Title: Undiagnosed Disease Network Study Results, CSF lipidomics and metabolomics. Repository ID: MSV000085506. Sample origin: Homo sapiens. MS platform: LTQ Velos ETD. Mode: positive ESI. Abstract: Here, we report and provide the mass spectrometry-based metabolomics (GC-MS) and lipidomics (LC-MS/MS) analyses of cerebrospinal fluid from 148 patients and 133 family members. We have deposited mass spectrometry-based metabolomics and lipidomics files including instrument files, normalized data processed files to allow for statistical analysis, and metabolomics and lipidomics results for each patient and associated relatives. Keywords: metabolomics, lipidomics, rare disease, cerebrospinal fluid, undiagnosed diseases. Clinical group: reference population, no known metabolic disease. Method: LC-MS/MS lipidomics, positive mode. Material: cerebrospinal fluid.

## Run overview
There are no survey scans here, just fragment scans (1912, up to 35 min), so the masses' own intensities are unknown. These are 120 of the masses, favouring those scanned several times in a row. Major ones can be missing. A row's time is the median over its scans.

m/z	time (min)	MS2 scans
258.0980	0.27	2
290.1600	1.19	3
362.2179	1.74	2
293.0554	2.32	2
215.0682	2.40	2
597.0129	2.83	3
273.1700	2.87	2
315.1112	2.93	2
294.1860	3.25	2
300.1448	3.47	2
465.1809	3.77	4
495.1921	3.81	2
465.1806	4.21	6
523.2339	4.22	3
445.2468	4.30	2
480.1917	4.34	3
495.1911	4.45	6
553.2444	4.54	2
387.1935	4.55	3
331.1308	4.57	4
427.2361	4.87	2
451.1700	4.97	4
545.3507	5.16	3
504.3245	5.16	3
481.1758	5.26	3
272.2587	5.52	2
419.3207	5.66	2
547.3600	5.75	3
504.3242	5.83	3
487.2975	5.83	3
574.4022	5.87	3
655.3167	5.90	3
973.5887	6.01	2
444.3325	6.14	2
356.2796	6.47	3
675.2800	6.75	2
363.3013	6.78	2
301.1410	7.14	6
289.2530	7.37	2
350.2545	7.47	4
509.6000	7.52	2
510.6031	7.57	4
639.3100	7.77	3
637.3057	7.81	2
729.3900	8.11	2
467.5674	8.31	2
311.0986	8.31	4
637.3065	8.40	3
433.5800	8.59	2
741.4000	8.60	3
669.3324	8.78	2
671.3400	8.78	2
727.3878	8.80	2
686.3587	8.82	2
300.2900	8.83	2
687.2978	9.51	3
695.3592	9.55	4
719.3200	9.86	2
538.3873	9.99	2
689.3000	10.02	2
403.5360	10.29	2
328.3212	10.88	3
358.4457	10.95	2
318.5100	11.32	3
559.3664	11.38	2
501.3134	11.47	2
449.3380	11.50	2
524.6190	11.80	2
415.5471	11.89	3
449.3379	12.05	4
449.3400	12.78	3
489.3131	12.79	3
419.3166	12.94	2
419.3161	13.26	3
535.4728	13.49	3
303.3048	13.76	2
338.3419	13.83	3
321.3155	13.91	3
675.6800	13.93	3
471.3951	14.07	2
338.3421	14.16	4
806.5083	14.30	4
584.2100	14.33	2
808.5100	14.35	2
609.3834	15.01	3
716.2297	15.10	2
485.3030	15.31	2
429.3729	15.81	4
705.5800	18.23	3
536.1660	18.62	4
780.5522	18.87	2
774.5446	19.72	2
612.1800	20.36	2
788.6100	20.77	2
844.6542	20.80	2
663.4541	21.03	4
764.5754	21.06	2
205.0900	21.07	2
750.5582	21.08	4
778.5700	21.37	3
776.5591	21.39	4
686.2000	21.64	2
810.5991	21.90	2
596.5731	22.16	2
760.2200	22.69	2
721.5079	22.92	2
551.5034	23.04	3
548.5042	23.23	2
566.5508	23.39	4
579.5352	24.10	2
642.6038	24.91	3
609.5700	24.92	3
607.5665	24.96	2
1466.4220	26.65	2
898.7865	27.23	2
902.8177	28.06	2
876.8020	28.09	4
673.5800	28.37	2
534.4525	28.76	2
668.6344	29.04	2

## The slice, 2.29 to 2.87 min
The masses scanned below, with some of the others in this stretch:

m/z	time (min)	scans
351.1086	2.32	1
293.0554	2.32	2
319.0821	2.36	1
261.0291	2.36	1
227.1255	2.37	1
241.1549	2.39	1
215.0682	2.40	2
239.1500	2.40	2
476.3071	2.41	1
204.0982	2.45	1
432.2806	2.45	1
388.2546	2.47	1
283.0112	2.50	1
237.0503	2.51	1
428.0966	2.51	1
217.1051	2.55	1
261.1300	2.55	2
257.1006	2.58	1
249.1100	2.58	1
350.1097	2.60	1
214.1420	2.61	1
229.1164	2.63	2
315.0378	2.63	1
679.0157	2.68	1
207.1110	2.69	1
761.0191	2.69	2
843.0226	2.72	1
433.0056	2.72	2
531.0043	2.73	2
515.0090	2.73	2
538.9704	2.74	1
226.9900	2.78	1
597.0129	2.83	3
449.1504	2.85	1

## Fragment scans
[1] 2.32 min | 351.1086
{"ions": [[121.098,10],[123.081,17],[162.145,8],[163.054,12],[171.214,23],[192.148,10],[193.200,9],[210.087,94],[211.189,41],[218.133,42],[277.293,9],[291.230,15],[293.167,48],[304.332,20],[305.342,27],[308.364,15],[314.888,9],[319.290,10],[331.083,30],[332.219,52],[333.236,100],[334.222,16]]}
Low-mass fragments fit 123.081 C8H11O+, 121.098 C4H13N2O2+.

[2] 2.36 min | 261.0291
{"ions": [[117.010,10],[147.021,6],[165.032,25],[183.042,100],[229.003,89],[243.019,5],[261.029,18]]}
Likely metal adduct ion. Confidence 0.72.

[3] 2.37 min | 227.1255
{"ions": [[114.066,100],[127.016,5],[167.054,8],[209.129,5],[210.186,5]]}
Possibly a dimer of the ion at 114.066. Low-mass fragments fit 114.066 C4H8N3O+. Formula candidates: C8H15N6O2+, score 0.16.

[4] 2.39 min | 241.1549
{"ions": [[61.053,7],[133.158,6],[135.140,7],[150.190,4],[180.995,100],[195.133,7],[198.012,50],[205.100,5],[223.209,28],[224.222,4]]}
Tentative composition C12H21N2O3+. This scan alone may not settle the call. Some main peaks are unassigned, so the spectrum may be mixed.

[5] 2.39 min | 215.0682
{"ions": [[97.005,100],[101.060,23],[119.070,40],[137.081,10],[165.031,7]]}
Tentative composition C6H16O6P+. Confidence 0.68.
Peak formulas, by exact mass:
- 97.005: CH6O3P+
- 101.060: C5H9O2+
- 119.070: C5H11O3+ (CH5O3P lost)
- 165.031: C5H10O4P+

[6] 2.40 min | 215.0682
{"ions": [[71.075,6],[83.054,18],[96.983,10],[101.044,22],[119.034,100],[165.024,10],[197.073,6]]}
Tentative composition C11H12NaO3+. This scan alone may not settle the call. Some main peaks are unassigned, so the spectrum may be mixed.

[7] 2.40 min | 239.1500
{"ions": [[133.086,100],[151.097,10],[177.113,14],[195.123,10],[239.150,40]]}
[M+H]+ of C10H22O6: pentaethylene glycol, OCCOCCOCCOCCOCCO. Confidence 0.93. Likely class: Organooxygen compounds.
Peak formulas, by exact mass:
- 133.086: C6H13O3+
- 151.097: C6H15O4+ (C4H8O2 lost)
- 177.113: C8H17O4+ (C2H6O2 lost)
- 195.123: C8H19O5+ (C2H4O lost)
- 239.150: precursor
Candidates for C10H22O6 [M+H]+, with the chance of each:
- pentaethylene glycol, OCCOCCOCCOCCOCCO, p=93%
- other, p=7%

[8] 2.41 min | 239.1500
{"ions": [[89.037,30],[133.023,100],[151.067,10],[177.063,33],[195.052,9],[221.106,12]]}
Composition C10H23O6+; not identified further. This scan alone may not settle the call. Some main peaks are unassigned, so the spectrum may be mixed.

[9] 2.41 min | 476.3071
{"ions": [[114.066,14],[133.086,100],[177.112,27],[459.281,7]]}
Likely decaethylene glycol, OCCOCCOCCOCCOCCOCCOCCOCCOCCOCCO (C20H42O11, [M+NH4]+). Confidence 0.86.
Peak formulas, by exact mass:
- 133.086: C6H13O3+
- 177.112: C8H17O4+
- 459.281: C20H43O11+ (NH3 lost)
Candidates for C20H42O11 [M+NH4]+, with the chance of each:
- decaethylene glycol, OCCOCCOCCOCCOCCOCCOCCOCCOCCOCCO, p=86%
- other, p=14%

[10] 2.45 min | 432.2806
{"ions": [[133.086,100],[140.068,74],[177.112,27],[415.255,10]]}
Likely Nonaethylene glycol, OCCOCCOCCOCCOCCOCCOCCOCCOCCO (C18H38O10, [M+NH4]+). Confidence 0.88. Likely class: Organooxygen compounds.
Peak formulas, by exact mass:
- 133.086: C6H13O3+
- 177.112: C8H17O4+
- 415.255: C18H39O10+ (NH3 lost)
Candidates for C18H38O10 [M+NH4]+, with the chance of each:
- Nonaethylene glycol, OCCOCCOCCOCCOCCOCCOCCOCCOCCO, p=88%
- other, p=12%

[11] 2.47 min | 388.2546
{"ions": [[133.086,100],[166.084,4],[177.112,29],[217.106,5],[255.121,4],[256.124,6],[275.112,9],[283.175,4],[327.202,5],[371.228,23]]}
Likely Octaethylene glycol, OCCOCCOCCOCCOCCOCCOCCOCCO (C16H34O9, [M+NH4]+). Confidence 0.89. Likely class: Organooxygen compounds.
Peak formulas, by exact mass:
- 133.086: C6H13O3+
- 177.112: C8H17O4+
- 283.175: C12H27O7+
- 327.202: C14H31O8+ (C2H7NO lost)
- 371.228: C16H35O9+ (NH3 lost)
Candidates for C16H34O9 [M+NH4]+, with the chance of each:
- Octaethylene glycol, OCCOCCOCCOCCOCCOCCOCCOCCO, p=89%
- other, p=11%

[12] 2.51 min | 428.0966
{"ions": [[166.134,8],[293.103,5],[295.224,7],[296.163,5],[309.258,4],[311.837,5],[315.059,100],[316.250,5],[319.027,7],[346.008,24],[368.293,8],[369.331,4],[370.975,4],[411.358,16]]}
Tentative composition C21H23BrN3O2+. This scan alone may not settle the call. Confidence 0.73.
Peak formulas, by exact mass:
- 166.134: C9H16N3+
- 315.059: C12H18BrN3O2+•

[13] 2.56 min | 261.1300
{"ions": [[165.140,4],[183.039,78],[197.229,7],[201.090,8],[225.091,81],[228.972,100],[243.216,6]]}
Tentative composition C10H22NaO6+. This ion alone may not settle the call. Some main peaks are unassigned, so the spectrum may be mixed.

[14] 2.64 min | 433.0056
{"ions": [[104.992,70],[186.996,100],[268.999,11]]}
Likely salt cluster ion: C10H15O10Na6+. Confidence 0.87.

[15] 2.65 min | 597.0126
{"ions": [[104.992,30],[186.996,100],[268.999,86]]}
Likely salt cluster ion: C14H21O14Na8+. Confidence 0.94.

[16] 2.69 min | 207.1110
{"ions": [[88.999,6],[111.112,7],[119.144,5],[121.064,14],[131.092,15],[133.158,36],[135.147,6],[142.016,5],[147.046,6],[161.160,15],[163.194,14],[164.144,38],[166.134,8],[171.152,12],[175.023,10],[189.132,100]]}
Unassigned.

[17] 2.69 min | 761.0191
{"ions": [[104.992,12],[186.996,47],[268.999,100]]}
Likely salt cluster ion: C18H27O18Na10+. Confidence 0.85.

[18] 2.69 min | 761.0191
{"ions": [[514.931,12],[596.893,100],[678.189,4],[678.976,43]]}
Likely salt cluster ion: C18H27O18Na10+. This scan alone may not settle the call. Confidence 0.84.

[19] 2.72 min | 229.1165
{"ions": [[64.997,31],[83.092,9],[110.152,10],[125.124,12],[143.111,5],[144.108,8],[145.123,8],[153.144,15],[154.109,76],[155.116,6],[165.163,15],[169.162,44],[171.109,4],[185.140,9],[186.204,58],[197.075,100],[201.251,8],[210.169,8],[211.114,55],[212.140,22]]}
Low-mass fragments fit 154.109 C6H12N5+.

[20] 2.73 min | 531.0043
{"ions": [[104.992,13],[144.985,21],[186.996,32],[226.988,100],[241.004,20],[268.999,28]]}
Likely inorganic or metal-containing ion. This scan alone may not settle the call. Confidence 0.71.

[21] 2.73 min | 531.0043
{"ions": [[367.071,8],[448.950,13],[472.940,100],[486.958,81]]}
Likely inorganic or metal-containing ion. This scan alone may not settle the call. Confidence 0.69.

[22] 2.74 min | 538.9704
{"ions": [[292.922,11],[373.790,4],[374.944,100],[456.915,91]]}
Likely inorganic or metal-containing ion. Confidence 0.80.

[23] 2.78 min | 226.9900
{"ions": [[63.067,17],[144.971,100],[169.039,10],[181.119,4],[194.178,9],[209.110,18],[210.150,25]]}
Likely inorganic or metal-containing ion. This scan alone may not settle the call. Confidence 0.52.

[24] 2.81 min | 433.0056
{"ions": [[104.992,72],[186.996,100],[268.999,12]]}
Likely salt cluster ion: C10H15O10Na6+. Confidence 0.87.

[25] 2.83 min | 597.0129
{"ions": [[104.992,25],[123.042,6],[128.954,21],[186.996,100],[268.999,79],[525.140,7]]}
Likely salt cluster ion: C14H21O14Na8+. Confidence 0.94.

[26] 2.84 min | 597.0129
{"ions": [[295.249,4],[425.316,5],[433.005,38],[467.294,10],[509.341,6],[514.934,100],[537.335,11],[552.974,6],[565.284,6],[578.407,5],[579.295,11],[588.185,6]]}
Likely salt cluster ion: C14H21O14Na8+. This scan alone may not settle the call. Confidence 0.92.

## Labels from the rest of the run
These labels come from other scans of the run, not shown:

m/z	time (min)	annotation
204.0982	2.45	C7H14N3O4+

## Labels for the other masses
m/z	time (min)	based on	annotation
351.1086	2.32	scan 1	no label
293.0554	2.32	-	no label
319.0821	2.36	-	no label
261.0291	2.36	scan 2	probably a metal adduct ion
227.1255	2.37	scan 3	no label
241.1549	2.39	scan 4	tentatively C12H21N2O3+ (the spectrum may be mixed)
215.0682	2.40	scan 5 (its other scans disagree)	tentatively C6H16O6P+
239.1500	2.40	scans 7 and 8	pentaethylene glycol, C10H22O6 [M+H]+, usually a lab contaminant
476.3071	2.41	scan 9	likely decaethylene glycol, C20H42O11 [M+NH4]+, usually a lab contaminant
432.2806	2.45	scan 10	likely Nonaethylene glycol, C18H38O10 [M+NH4]+, usually a lab contaminant
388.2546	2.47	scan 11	likely Octaethylene glycol, C16H34O9 [M+NH4]+, usually a lab contaminant
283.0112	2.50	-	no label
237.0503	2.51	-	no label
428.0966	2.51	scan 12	tentatively C21H23BrN3O2+
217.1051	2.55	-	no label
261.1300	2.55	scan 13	tentatively C10H22NaO6+ (the spectrum may be mixed)
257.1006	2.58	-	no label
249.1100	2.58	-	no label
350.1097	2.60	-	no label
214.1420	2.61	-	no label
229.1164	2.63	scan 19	no label
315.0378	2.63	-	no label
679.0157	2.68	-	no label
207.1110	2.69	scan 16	no label
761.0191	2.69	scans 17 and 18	probably a salt cluster ion
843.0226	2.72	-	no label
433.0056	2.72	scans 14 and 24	probably a salt cluster ion
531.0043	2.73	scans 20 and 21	probably an inorganic or metal-containing ion
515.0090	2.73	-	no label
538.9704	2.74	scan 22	probably an inorganic or metal-containing ion
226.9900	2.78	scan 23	probably an inorganic or metal-containing ion
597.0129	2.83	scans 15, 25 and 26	probably a salt cluster ion
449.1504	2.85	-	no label